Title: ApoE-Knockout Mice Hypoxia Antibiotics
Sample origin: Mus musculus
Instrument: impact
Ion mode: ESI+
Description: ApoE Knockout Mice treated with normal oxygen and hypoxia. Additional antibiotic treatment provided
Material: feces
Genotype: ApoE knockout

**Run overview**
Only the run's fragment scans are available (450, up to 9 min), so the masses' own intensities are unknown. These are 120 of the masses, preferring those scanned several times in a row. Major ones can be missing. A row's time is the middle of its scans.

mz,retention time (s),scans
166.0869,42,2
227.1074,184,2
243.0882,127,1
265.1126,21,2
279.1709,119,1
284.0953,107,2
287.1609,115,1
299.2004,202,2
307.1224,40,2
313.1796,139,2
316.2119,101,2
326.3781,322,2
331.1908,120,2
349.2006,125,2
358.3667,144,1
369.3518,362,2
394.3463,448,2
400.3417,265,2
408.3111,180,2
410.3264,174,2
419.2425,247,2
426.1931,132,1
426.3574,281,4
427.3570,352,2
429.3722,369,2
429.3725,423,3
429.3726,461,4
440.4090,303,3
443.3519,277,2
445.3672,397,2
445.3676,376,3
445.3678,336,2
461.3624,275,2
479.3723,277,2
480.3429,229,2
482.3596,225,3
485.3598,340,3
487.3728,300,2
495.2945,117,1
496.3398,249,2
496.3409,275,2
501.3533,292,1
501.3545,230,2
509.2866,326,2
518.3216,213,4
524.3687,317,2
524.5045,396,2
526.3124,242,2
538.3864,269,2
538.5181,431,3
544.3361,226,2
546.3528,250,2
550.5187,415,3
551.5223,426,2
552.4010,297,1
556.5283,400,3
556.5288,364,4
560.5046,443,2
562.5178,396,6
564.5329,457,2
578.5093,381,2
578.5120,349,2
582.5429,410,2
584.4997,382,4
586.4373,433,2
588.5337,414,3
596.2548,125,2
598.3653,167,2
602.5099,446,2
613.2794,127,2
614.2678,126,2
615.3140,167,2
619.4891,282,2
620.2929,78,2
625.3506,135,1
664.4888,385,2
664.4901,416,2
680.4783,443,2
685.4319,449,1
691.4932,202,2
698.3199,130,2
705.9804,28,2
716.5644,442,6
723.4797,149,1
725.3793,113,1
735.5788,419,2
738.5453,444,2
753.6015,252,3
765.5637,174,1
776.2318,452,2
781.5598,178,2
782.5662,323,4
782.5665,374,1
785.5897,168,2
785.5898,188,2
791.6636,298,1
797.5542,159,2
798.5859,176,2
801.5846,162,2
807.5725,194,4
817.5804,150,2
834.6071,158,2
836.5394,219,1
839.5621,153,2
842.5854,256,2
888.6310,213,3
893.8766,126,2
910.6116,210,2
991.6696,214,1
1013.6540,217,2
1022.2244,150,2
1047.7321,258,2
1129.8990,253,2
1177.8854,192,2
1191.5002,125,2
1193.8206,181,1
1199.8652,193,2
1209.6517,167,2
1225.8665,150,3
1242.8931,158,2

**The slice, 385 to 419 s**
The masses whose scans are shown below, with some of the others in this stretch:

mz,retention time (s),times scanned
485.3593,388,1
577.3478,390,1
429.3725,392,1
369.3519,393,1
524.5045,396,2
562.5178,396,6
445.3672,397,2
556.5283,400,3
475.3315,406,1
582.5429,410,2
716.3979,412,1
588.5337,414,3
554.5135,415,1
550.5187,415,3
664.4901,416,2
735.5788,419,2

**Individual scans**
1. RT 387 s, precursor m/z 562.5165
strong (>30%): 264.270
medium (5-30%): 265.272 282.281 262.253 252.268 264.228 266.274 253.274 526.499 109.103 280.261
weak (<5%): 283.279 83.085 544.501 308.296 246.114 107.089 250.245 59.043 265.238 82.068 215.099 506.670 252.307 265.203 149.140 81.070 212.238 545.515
The fragments point to ceramide: Cer 18:1;O2/18:2, C36H67NO3, [M+H]+. Double-bond positions are not determined.
Annotated peaks:
526.499: C36H64NO+
282.281: C18H36NO+
264.270: C18H34N+
262.253: C18H32N+
252.268: C17H34N+
83.085: C6H11+

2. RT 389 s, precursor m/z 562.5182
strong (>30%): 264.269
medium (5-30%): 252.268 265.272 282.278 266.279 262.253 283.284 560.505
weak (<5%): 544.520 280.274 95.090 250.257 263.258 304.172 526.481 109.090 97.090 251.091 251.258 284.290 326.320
Level 3: Cer 18:1;O2/18:2 | C36H67NO3 | [M+H]+.
Annotated peaks:
282.278: C18H36NO+
264.269: C18H34N+
262.253: C18H32N+
252.268: C17H34N+

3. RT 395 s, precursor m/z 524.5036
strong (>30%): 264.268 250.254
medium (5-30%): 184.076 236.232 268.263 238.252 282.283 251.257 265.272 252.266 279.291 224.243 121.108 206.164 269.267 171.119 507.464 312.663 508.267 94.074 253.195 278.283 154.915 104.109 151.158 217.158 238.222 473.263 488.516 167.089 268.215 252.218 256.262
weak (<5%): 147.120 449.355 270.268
Tentatively the lipid Cer 33:1;O2 (C33H65NO3, [M+H]+).
Annotated peaks:
268.263: C17H34NO+
264.268: C18H34N+
250.254: C17H32N+
238.252: C16H32N+

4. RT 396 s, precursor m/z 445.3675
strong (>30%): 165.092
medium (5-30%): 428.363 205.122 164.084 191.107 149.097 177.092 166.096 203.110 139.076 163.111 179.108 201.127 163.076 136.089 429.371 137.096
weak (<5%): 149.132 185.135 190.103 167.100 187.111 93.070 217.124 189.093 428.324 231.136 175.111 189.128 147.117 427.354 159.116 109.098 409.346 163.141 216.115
Composition C29H49O3+; not identified further.
Annotated peaks:
205.122: C13H17O2+
201.127: C14H17O+
191.107: C12H15O2+
187.111: C13H15O+
179.108: C11H15O2+
177.092: C11H13O2+
165.092: C10H13O2+
164.084: C10H12O2+•
163.111: C11H15O+
163.076: C10H11O2+
149.132: C11H17+
149.097: C10H13O+
139.076: C8H11O2+
137.096: C9H13O+
93.070: C7H9+

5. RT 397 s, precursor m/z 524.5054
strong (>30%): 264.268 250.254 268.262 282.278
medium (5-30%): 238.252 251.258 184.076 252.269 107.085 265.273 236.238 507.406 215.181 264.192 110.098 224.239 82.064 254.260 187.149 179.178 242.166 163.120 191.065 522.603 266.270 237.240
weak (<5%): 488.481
Cer 33:1;O2, C33H65NO3, [M+H]+; ceramide by its class-specific fragments. Sum composition; the individual chains are not resolved.
Annotated peaks:
488.481: C33H62NO+
268.262: C17H34NO+
264.268: C18H34N+
252.269: C17H34N+
250.254: C17H32N+
238.252: C16H32N+
236.238: C16H30N+
224.239: C15H30N+
215.181: C16H23+
187.149: C14H19+
110.098: C7H12N+
82.064: C5H8N+

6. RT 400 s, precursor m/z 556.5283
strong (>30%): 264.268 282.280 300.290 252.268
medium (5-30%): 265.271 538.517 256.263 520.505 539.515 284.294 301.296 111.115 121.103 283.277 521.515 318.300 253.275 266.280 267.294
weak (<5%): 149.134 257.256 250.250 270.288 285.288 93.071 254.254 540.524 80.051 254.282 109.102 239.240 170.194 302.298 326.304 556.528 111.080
Composition C34H70NO4+; not identified further.
Annotated peaks:
556.528: precursor
538.517: C34H68NO3+
318.300: C18H40NO3+
300.290: C18H38NO2+
284.294: C18H38NO+
282.280: C18H36NO+
264.268: C18H34N+
256.263: C16H34NO+
252.268: C17H34N+
149.134: C11H17+
121.103: C9H13+

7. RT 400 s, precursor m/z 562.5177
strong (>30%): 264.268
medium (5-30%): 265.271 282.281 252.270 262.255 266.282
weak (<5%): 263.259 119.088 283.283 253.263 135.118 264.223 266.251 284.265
Level 3: Cer 18:1;O2/18:2 | C36H67NO3 | [M+H]+.
Annotated peaks:
282.281: C18H36NO+
264.268: C18H34N+
262.255: C18H32N+
252.270: C17H34N+

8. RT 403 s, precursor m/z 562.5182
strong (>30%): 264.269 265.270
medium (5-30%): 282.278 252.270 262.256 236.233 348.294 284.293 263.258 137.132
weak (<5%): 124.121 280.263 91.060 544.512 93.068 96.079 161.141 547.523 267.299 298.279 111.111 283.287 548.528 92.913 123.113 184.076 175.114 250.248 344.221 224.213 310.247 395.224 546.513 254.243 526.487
Fragments are those of a ceramide. Mass fits Cer 18:1;O2/18:2, C36H67NO3, as [M+H]+. Double-bond positions are not determined.
Annotated peaks:
544.512: C36H66NO2+
282.278: C18H36NO+
280.263: C18H34NO+
264.269: C18H34N+
262.256: C18H32N+
252.270: C17H34N+
137.132: C10H17+

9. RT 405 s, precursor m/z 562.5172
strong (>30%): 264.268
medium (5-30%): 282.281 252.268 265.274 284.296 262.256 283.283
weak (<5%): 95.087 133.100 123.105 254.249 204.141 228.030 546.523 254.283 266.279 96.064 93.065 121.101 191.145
Cer 18:1;O2/18:2, C36H67NO3, [M+H]+; ceramide by its class-specific fragments.
Annotated peaks:
284.296: C18H38NO+
282.281: C18H36NO+
264.268: C18H34N+
254.249: C16H32NO+
252.268: C17H34N+
95.087: C7H11+

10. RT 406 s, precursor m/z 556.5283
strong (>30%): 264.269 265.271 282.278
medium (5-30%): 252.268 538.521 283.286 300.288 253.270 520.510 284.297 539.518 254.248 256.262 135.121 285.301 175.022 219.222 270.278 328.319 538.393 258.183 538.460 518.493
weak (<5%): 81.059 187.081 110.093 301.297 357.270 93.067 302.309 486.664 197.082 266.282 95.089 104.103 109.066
Tentatively the lipid Cer 34:0;O3 (C34H69NO4, [M+H]+).
Annotated peaks:
538.521: C34H68NO3+
520.510: C34H66NO2+
284.297: C18H38NO+
282.278: C18H36NO+
270.278: C17H36NO+
264.269: C18H34N+
254.248: C16H32NO+
252.268: C17H34N+

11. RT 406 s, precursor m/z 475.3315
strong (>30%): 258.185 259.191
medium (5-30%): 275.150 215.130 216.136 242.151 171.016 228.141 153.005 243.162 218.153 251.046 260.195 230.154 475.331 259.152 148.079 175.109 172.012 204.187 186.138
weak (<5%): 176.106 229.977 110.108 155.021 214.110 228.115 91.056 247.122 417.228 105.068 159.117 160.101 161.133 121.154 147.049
Tentative composition C31H43N2O2+. This scan alone may not settle the call.
Annotated peaks:
475.331: precursor
258.185: C17H24NO+
247.122: C17H15N2+
230.154: C15H20NO+
228.141: C15H18NO+
215.130: C14H17NO+•
176.106: C11H14NO+
161.133: C12H17+
159.117: C12H15+

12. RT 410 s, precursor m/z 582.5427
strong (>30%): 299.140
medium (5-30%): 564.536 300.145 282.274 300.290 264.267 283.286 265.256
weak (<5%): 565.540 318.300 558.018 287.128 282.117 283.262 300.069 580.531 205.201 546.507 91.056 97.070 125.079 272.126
Tentative composition C36H72NO4+. Much of the strong signal is not assigned to this ion.

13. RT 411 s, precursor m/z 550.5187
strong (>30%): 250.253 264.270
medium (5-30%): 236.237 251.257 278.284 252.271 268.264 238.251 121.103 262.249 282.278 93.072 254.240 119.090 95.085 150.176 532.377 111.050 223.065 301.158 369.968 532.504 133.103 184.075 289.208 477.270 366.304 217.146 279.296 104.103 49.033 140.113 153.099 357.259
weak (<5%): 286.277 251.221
Cer 35:2;O2, C35H67NO3, [M+H]+; ceramide by its class-specific fragments.
Annotated peaks:
366.304: C22H40NO3+
282.278: C18H36NO+
278.284: C19H36N+
268.264: C17H34NO+
264.270: C18H34N+
252.271: C17H34N+
250.253: C17H32N+
236.237: C16H30N+
121.103: C9H13+
95.085: C7H11+

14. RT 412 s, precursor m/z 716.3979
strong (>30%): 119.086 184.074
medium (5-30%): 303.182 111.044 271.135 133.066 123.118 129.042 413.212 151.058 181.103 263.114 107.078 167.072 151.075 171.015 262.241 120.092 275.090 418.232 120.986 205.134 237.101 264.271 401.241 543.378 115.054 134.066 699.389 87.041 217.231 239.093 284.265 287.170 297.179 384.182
By mass alone: 123.118 C9H15+, 119.086 C9H11+.

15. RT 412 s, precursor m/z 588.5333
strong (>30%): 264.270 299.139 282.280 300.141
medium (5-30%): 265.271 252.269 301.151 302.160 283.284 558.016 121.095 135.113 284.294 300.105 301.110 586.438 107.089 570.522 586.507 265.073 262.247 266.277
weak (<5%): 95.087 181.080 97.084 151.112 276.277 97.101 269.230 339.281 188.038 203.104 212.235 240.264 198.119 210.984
Likely the lipid Cer 38:4;O2 (C38H69NO3, [M+H]+). Much of the strong signal is not assigned to this ion.

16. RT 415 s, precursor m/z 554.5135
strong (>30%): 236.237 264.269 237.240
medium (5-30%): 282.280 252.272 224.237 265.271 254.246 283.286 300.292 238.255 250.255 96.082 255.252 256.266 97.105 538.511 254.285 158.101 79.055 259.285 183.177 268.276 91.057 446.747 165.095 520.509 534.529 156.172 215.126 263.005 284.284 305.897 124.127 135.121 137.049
Likely the lipid Cer 34:1;O3 (C34H67NO4, [M+H]+).
Annotated peaks:
300.292: C18H38NO2+
282.280: C18H36NO+
264.269: C18H34N+
256.266: C16H34NO+
254.285: C17H36N+
250.255: C17H32N+
238.255: C16H32N+
236.237: C16H30N+
224.237: C15H30N+
96.082: C6H10N+
79.055: C6H7+

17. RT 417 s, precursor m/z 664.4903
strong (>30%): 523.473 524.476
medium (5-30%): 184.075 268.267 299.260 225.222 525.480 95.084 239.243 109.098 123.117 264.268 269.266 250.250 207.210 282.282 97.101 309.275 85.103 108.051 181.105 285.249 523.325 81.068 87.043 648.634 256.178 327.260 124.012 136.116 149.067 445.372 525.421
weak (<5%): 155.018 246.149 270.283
Composition C35H71NO8P+; not identified further.
Annotated peaks:
523.473: C33H63O4+
299.260: C18H35O3+
282.282: C18H36NO+
264.268: C18H34N+
246.149: C15H20NO2+
225.222: C15H29O+
207.210: C15H27+
184.075: C12H10NO+
123.117: C9H15+
97.101: C7H13+

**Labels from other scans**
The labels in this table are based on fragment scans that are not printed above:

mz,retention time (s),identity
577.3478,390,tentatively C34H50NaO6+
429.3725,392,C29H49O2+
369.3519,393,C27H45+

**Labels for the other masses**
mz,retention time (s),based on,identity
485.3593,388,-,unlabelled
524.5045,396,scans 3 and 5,"Cer 33:1;O2, C33H65NO3 [M+H]+"
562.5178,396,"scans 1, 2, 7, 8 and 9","Cer 18:1;O2/18:2, C36H67NO3 [M+H]+"
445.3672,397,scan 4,C29H49O3+
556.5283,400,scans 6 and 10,"tentatively Cer 34:0;O3, C34H69NO4 [M+H]+"
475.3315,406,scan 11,tentatively C31H43N2O2+
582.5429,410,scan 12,tentatively C36H72NO4+ (the spectrum may be mixed)
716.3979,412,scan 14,unlabelled
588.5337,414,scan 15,"likely Cer 38:4;O2, C38H69NO3 [M+H]+ (the spectrum may be mixed)"
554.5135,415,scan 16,"likely Cer 34:1;O3, C34H67NO4 [M+H]+"
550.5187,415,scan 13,"Cer 35:2;O2, C35H67NO3 [M+H]+"
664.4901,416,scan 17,C35H71NO8P+
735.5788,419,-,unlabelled